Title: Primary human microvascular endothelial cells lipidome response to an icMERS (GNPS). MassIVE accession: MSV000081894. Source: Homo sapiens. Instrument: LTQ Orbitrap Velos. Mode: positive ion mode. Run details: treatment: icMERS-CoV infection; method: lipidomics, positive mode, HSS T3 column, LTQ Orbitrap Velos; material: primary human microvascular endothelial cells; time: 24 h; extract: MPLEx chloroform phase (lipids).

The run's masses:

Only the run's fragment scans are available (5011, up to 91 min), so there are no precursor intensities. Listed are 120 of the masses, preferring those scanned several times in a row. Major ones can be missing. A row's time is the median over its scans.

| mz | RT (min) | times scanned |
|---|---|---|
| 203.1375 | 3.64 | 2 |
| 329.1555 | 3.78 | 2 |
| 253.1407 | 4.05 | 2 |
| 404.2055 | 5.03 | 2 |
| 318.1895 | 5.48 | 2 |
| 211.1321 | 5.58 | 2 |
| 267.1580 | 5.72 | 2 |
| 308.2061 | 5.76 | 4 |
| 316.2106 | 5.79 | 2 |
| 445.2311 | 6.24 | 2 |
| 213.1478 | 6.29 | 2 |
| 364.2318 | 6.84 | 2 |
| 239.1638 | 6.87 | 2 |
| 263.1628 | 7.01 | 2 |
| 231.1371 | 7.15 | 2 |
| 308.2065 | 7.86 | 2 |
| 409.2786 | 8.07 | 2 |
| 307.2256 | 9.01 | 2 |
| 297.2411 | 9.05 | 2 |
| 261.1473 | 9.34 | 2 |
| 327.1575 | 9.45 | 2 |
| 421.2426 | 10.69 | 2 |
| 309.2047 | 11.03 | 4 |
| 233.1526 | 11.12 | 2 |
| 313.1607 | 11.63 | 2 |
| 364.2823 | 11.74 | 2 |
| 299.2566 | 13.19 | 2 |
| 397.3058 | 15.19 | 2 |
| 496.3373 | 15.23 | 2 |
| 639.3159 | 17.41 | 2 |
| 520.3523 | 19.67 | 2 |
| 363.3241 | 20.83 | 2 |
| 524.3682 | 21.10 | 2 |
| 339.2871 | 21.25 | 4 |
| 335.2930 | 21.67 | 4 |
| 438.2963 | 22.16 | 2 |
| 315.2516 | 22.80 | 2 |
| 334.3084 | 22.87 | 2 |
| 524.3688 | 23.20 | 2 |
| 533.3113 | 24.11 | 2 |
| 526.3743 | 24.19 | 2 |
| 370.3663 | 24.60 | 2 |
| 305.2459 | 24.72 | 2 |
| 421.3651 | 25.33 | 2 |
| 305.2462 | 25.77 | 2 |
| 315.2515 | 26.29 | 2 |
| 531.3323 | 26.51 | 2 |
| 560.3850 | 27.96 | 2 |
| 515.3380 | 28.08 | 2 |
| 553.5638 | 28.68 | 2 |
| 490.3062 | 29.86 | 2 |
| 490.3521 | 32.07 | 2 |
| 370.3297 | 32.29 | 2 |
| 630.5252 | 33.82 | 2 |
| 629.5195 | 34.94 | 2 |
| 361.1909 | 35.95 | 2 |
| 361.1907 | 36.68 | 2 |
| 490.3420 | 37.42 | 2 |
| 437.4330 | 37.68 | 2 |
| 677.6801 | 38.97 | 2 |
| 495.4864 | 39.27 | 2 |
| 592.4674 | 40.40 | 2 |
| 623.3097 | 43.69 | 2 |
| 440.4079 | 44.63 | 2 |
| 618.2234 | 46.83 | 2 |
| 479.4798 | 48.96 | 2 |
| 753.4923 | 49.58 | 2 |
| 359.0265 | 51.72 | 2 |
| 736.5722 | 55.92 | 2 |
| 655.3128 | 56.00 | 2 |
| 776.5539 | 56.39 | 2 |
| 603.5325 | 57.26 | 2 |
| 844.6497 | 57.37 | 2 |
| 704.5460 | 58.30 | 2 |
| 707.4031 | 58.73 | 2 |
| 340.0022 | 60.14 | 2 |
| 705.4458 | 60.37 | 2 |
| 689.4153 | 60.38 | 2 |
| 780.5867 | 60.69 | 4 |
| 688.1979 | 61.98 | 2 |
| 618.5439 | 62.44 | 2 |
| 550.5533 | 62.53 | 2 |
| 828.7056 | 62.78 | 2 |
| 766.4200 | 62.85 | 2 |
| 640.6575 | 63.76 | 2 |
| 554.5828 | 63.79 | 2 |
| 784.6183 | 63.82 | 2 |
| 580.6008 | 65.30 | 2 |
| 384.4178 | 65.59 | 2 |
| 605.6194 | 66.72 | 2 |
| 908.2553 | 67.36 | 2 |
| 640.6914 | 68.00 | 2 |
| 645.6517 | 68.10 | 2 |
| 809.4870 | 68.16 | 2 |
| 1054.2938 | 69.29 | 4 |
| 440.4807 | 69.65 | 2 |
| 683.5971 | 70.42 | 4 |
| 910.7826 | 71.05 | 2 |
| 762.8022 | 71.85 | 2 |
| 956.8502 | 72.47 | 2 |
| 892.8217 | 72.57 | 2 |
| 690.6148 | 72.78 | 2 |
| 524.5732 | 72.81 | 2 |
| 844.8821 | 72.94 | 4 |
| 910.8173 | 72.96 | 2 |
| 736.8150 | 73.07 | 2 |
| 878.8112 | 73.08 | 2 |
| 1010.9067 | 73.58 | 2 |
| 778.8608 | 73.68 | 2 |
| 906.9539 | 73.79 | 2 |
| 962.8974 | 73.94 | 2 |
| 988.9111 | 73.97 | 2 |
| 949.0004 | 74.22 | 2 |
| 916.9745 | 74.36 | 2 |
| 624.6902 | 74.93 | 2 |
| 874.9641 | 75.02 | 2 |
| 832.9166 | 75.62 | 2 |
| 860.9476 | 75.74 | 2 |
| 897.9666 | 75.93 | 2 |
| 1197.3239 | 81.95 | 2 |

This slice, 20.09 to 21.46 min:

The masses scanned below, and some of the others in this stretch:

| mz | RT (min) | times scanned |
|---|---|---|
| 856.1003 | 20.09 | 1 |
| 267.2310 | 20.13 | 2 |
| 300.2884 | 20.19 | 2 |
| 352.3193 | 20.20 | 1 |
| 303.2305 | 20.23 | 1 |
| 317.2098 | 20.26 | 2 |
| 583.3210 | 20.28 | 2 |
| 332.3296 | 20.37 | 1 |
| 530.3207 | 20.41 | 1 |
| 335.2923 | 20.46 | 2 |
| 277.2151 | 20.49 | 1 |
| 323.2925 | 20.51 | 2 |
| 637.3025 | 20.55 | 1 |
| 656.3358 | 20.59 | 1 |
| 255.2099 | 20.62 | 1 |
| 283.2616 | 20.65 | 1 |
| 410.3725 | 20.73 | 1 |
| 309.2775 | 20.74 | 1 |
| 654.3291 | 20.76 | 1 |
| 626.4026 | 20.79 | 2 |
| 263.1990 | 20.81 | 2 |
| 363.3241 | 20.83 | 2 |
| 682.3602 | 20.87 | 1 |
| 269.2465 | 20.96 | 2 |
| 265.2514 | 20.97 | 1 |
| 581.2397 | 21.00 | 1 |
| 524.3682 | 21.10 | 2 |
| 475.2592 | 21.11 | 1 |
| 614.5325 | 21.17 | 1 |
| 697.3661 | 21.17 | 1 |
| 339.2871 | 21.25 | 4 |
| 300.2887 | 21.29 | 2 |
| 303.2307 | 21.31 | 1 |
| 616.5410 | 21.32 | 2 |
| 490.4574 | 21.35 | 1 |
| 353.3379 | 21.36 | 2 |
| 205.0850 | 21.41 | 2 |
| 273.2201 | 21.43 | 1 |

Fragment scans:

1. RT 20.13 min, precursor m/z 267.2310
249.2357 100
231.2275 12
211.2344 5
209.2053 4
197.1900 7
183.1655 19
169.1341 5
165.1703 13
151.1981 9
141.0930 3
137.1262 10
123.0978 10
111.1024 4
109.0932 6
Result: Ion formula C17H31O2+; adduct and structure open. A better scan would help confirm this. Some main peaks are unassigned, so the spectrum may be mixed.

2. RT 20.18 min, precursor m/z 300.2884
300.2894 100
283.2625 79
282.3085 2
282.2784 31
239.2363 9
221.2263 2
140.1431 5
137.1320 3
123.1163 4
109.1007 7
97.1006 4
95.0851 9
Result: [M+H]+ of C18H37NO2; a weak lead is Palmitoylethanolamide, CCCCCCCCCCCCCCCC(=O)NCCO or something close to it. (p = 0.59).
Fragment ions:
95.0851 C7H11+
97.1006 C7H13+
109.1007 C8H13+
123.1163 C9H15+
137.1320 C10H17+
140.1431 C9H18N+
239.2363 C16H31O+ loss of C2H7NO
282.2784 C18H36NO+ loss of H2O
283.2625 C18H35O2+ loss of NH3
300.2894 precursor

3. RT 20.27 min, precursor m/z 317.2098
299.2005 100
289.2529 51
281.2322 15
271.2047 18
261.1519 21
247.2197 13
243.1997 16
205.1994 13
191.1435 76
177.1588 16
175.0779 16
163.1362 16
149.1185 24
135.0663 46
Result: Ion formula C20H29O3+; adduct and structure open.

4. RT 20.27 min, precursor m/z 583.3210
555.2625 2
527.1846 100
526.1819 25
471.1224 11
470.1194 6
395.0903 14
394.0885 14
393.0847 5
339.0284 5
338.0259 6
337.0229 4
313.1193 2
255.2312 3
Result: Ion formula C32H48NaO8+; adduct and structure open. A better scan would help confirm this.

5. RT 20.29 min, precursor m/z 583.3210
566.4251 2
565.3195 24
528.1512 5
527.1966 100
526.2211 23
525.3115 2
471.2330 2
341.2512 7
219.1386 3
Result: Ion formula C32H48NaO8+; adduct and structure open. A better scan would help confirm this. Some main peaks are unassigned, so the spectrum may be mixed.

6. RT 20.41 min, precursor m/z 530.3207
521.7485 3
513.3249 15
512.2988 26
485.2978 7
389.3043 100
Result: Lipid: LPE 22:4 (C27H48NO7P, [M+H]+). Double-bond position and branching are not determined.
Fragment ions:
389.3043 C25H41O3+

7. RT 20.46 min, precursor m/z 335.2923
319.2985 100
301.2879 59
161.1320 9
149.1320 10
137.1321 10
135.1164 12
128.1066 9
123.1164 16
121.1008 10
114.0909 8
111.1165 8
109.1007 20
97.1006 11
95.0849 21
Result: C22H39O2+; most likely C22H38O2 as [M+H]+. No structure assigned.

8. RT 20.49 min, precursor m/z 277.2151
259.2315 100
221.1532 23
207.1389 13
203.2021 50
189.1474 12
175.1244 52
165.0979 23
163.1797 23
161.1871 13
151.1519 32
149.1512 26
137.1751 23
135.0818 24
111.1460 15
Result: Ion formula C18H29O2+; adduct and structure open. A better scan would help confirm this. Some main peaks are unassigned, so the spectrum may be mixed.

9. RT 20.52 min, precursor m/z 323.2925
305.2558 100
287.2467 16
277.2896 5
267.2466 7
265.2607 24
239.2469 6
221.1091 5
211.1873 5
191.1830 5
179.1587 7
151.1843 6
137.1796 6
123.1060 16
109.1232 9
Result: Best ion formula, uncertain: C21H39O2+. A better scan would help confirm this. Some main peaks are unassigned, so the spectrum may be mixed.

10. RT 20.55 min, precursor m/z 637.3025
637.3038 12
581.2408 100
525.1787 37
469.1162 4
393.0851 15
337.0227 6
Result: Best ion formula, uncertain: C33H51O8P2+. This ion alone may not settle the call. (p = 0.74).
Fragment ions:
337.0227 C11H15O8P2+
393.0851 C15H23O8P2+
469.1162 C21H27O8P2+
525.1787 C25H35O8P2+
581.2408 C29H43O8P2+ loss of C4H8
637.3038 precursor

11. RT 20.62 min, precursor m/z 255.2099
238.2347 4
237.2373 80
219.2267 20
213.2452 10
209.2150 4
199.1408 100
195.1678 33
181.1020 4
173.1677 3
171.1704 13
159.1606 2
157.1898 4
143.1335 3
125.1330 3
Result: Best ion formula, uncertain: C19H27+. This ion alone may not settle the call. Some main peaks are unassigned, so the spectrum may be mixed.

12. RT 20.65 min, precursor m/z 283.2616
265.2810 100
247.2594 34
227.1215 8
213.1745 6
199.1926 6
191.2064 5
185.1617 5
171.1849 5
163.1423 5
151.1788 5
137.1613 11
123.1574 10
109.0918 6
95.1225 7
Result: Best ion formula, uncertain: C18H35O2+. Some main peaks are unassigned, so the spectrum may be mixed.

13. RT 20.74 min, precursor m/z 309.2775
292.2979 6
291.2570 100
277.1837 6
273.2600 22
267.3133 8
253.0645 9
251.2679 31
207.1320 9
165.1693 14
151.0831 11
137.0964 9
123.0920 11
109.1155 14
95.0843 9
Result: Best ion formula, uncertain: C20H37O2+. Some main peaks are unassigned, so the spectrum may be mixed.

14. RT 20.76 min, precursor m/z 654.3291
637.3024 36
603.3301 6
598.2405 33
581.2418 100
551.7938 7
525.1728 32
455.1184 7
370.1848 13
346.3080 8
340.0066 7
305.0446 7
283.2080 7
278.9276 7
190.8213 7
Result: Best ion formula, uncertain: C33H54NO8P2+. (p = 0.58).
Fragment ions:
346.3080 C23H40NO+
581.2418 C29H43O8P2+ loss of C4H11N
637.3024 C33H51O8P2+ loss of NH3
Ranked candidates for C33H50O8P2 [M+NH4]+:
CC(C)(C)c1ccc(OP2(=O)OCC3(CO2)COP(=O)(Oc2ccc(C(C)(C)C)cc2C(C)(C)C)OC3)c(C(C)(C)C)c1 (32%)
other (68%)

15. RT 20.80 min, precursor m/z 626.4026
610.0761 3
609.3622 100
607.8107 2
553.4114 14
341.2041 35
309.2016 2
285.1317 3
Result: Ion formula C37H56NO7+; adduct and structure open. A better scan would help confirm this.

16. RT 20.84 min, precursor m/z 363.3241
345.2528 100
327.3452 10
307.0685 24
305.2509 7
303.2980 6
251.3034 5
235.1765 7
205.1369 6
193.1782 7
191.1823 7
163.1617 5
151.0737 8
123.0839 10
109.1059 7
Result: Best ion formula, uncertain: C24H43O2+. A better scan would help confirm this. Some main peaks are unassigned, so the spectrum may be mixed.

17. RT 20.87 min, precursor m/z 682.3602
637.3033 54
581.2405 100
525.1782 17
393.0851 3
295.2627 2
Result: Losses from the precursor: C2H7N to 637.3033. Tentative formulas, best first: C31H56NO15+ 0.47.

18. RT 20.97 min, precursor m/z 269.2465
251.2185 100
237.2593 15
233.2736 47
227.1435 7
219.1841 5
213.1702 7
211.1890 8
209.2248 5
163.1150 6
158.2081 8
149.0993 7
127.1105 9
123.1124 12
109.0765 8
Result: Best ion formula, uncertain: C17H33O2+. Some main peaks are unassigned, so the spectrum may be mixed.

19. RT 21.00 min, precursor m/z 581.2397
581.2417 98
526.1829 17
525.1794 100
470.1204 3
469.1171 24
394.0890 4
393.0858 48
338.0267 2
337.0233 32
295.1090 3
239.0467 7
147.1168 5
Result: Losses from the precursor: C4H8 to 525.1794. Low-mass fragments fit 147.1168 C11H15+.

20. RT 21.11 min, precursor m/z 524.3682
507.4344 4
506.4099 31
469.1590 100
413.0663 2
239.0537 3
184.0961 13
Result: Best ion formula, uncertain: C26H55NO7P+. A better scan would help confirm this. Some main peaks are unassigned, so the spectrum may be mixed.

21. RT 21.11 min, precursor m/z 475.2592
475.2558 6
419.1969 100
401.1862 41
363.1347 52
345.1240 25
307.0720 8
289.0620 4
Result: Losses from the precursor: C4H8 to 419.1969. Tentative formulas, best first: C27H40O5P+ 0.42.

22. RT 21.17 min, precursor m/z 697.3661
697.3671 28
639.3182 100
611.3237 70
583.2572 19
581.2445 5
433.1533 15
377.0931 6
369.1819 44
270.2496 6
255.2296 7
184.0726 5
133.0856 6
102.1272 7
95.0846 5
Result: Low-mass fragments fit 133.0856 C6H13O3+, 102.1272 C6H16N+, 95.0846 C7H11+.

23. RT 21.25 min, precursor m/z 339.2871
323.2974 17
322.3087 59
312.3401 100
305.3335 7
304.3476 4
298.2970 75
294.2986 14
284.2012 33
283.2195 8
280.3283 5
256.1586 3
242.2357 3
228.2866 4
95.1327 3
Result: Best ion formula, uncertain: C21H39O3+. A better scan would help confirm this. Some main peaks are unassigned, so the spectrum may be mixed.

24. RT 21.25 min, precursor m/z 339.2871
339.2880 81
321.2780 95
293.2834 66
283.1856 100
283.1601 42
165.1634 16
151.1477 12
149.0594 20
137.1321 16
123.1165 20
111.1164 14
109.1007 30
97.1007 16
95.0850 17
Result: Ion formula C21H39O3+; adduct and structure open. (p = 0.91).
Fragment ions:
95.0850 C7H11+
97.1007 C7H13+
109.1007 C8H13+
111.1164 C8H15+
123.1165 C9H15+
137.1321 C10H17+
151.1477 C11H19+
165.1634 C12H21+
293.2834 C20H37O+ loss of CH2O2
321.2780 C21H37O2+ loss of H2O
339.2880 precursor

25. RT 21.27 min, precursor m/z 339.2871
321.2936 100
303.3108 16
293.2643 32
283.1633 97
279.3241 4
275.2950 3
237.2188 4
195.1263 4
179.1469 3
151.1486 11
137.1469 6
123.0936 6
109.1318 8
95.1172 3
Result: Best ion formula, uncertain: C21H39O3+. A better scan would help confirm this. Some main peaks are unassigned, so the spectrum may be mixed.

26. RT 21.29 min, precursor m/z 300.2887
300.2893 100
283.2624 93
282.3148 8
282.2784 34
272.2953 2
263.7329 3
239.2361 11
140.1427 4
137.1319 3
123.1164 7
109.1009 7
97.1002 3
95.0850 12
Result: [M+H]+ of C18H37NO2; a weak lead is Palmitoylethanolamide, CCCCCCCCCCCCCCCC(=O)NCCO or something close to it. (p = 0.59).
Fragment ions:
95.0850 C7H11+
109.1009 C8H13+
123.1164 C9H15+
140.1427 C9H18N+
239.2361 C16H31O+ loss of C2H7NO
282.2784 C18H36NO+ loss of H2O
283.2624 C18H35O2+ loss of NH3
300.2893 precursor

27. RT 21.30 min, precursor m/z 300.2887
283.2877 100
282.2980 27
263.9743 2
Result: Ion formula C18H38NO2+; adduct and structure open.

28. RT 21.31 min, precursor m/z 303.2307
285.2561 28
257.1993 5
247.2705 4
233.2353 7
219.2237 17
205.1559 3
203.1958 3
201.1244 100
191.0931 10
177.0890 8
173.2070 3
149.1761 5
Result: Ion formula C20H31O2+; adduct and structure open. A better scan would help confirm this.

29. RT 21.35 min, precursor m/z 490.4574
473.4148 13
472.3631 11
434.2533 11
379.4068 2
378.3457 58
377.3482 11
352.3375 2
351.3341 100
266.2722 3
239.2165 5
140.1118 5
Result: C28H56N7+; most likely C28H55N7 as [M+H]+. No structure assigned. A better scan would help confirm this. (p = 0.89).
Fragment ions:
378.3457 C21H42N6+•

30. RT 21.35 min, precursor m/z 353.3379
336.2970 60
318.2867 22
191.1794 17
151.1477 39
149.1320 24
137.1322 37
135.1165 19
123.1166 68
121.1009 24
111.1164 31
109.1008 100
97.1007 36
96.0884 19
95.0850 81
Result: Low-mass fragments fit 151.1477 C11H19+, 149.1320 C11H17+, 137.1322 C10H17+, 135.1165 C10H15+, 123.1166 C9H15+, 121.1009 C9H13+, 111.1164 C8H15+, 109.1008 C8H13+, 97.1007 C7H13+, 95.0850 C7H11+.

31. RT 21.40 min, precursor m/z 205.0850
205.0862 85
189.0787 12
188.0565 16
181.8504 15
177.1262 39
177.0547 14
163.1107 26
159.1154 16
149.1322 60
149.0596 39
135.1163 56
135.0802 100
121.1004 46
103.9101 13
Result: Ion formula C12H13O3+; adduct and structure open. A better scan would help confirm this.

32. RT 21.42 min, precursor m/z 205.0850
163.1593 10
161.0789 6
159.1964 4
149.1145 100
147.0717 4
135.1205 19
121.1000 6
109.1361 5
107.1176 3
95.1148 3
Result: Ion formula C12H13O3+; adduct and structure open. A better scan would help confirm this. Some main peaks are unassigned, so the spectrum may be mixed.

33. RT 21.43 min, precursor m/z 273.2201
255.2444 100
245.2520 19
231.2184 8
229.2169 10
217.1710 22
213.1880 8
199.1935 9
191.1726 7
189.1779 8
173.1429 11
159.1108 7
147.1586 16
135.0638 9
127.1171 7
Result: Best ion formula, uncertain: C19H29O+. This ion alone may not settle the call. Some main peaks are unassigned, so the spectrum may be mixed.

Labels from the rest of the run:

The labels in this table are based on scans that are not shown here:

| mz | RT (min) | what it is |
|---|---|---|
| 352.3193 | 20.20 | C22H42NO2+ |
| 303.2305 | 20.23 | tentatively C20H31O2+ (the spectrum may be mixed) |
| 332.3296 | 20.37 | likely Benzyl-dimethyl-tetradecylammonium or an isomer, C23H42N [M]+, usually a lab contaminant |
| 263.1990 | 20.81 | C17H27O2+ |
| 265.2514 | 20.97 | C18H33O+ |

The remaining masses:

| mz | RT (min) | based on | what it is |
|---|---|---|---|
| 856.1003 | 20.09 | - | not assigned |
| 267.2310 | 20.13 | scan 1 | probably C17H31O2+ (the spectrum may be mixed) |
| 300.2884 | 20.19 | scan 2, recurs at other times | tentatively Palmitoylethanolamide or an isomer, C18H37NO2 [M+H]+ (perhaps background, or a peak's tail) |
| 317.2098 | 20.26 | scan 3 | probably C20H29O3+ |
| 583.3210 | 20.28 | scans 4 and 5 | probably C32H48NaO8+ |
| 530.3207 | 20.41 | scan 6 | LPE 22:4, C27H48NO7P [M+H]+ |
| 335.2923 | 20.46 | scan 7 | probably C22H38O2 [M+H]+ |
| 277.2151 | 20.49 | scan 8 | probably C18H29O2+ (the spectrum may be mixed) |
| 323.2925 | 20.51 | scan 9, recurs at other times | tentatively C21H39O2+ (the spectrum may be mixed) (perhaps background, or a peak's tail) |
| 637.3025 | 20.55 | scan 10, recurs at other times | tentatively C33H51O8P2+ (perhaps background, or a peak's tail) |
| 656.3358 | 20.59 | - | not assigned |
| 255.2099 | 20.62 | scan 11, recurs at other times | tentatively C19H27+ (the spectrum may be mixed) (perhaps background, or a peak's tail) |
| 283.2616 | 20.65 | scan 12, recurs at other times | tentatively C18H35O2+ (the spectrum may be mixed) (perhaps background, or a peak's tail) |
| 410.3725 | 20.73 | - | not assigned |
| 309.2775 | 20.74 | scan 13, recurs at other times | tentatively C20H37O2+ (the spectrum may be mixed) (perhaps background, or a peak's tail) |
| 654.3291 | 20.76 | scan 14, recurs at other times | tentatively C33H54NO8P2+ (perhaps background, or a peak's tail) |
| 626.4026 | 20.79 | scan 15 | probably C37H56NO7+ |
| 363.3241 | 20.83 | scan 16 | tentatively C24H43O2+ (the spectrum may be mixed) |
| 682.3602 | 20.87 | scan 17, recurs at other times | not assigned (perhaps background, or a peak's tail) |
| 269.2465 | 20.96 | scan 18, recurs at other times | tentatively C17H33O2+ (the spectrum may be mixed) (perhaps background, or a peak's tail) |
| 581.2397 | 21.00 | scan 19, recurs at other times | not assigned (perhaps background, or a peak's tail) |
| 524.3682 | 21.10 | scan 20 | tentatively C26H55NO7P+ (the spectrum may be mixed) |
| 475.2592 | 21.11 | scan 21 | not assigned |
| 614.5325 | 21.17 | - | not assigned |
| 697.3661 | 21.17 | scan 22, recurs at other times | not assigned (perhaps background, or a peak's tail) |
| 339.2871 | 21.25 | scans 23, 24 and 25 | tentatively C21H39O3+ (the spectrum may be mixed) |
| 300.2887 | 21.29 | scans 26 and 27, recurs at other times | tentatively Palmitoylethanolamide or an isomer, C18H37NO2 [M+H]+ (perhaps background, or a peak's tail) |
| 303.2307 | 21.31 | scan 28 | probably C20H31O2+ |
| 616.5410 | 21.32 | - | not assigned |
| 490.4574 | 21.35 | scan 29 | probably C28H55N7 [M+H]+ |
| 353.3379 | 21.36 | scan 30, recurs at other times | not assigned (perhaps background, or a peak's tail) |
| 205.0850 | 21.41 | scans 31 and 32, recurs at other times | probably C12H13O3+ (perhaps background, or a peak's tail) |
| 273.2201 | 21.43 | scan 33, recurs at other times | tentatively C19H29O+ (the spectrum may be mixed) (perhaps background, or a peak's tail) |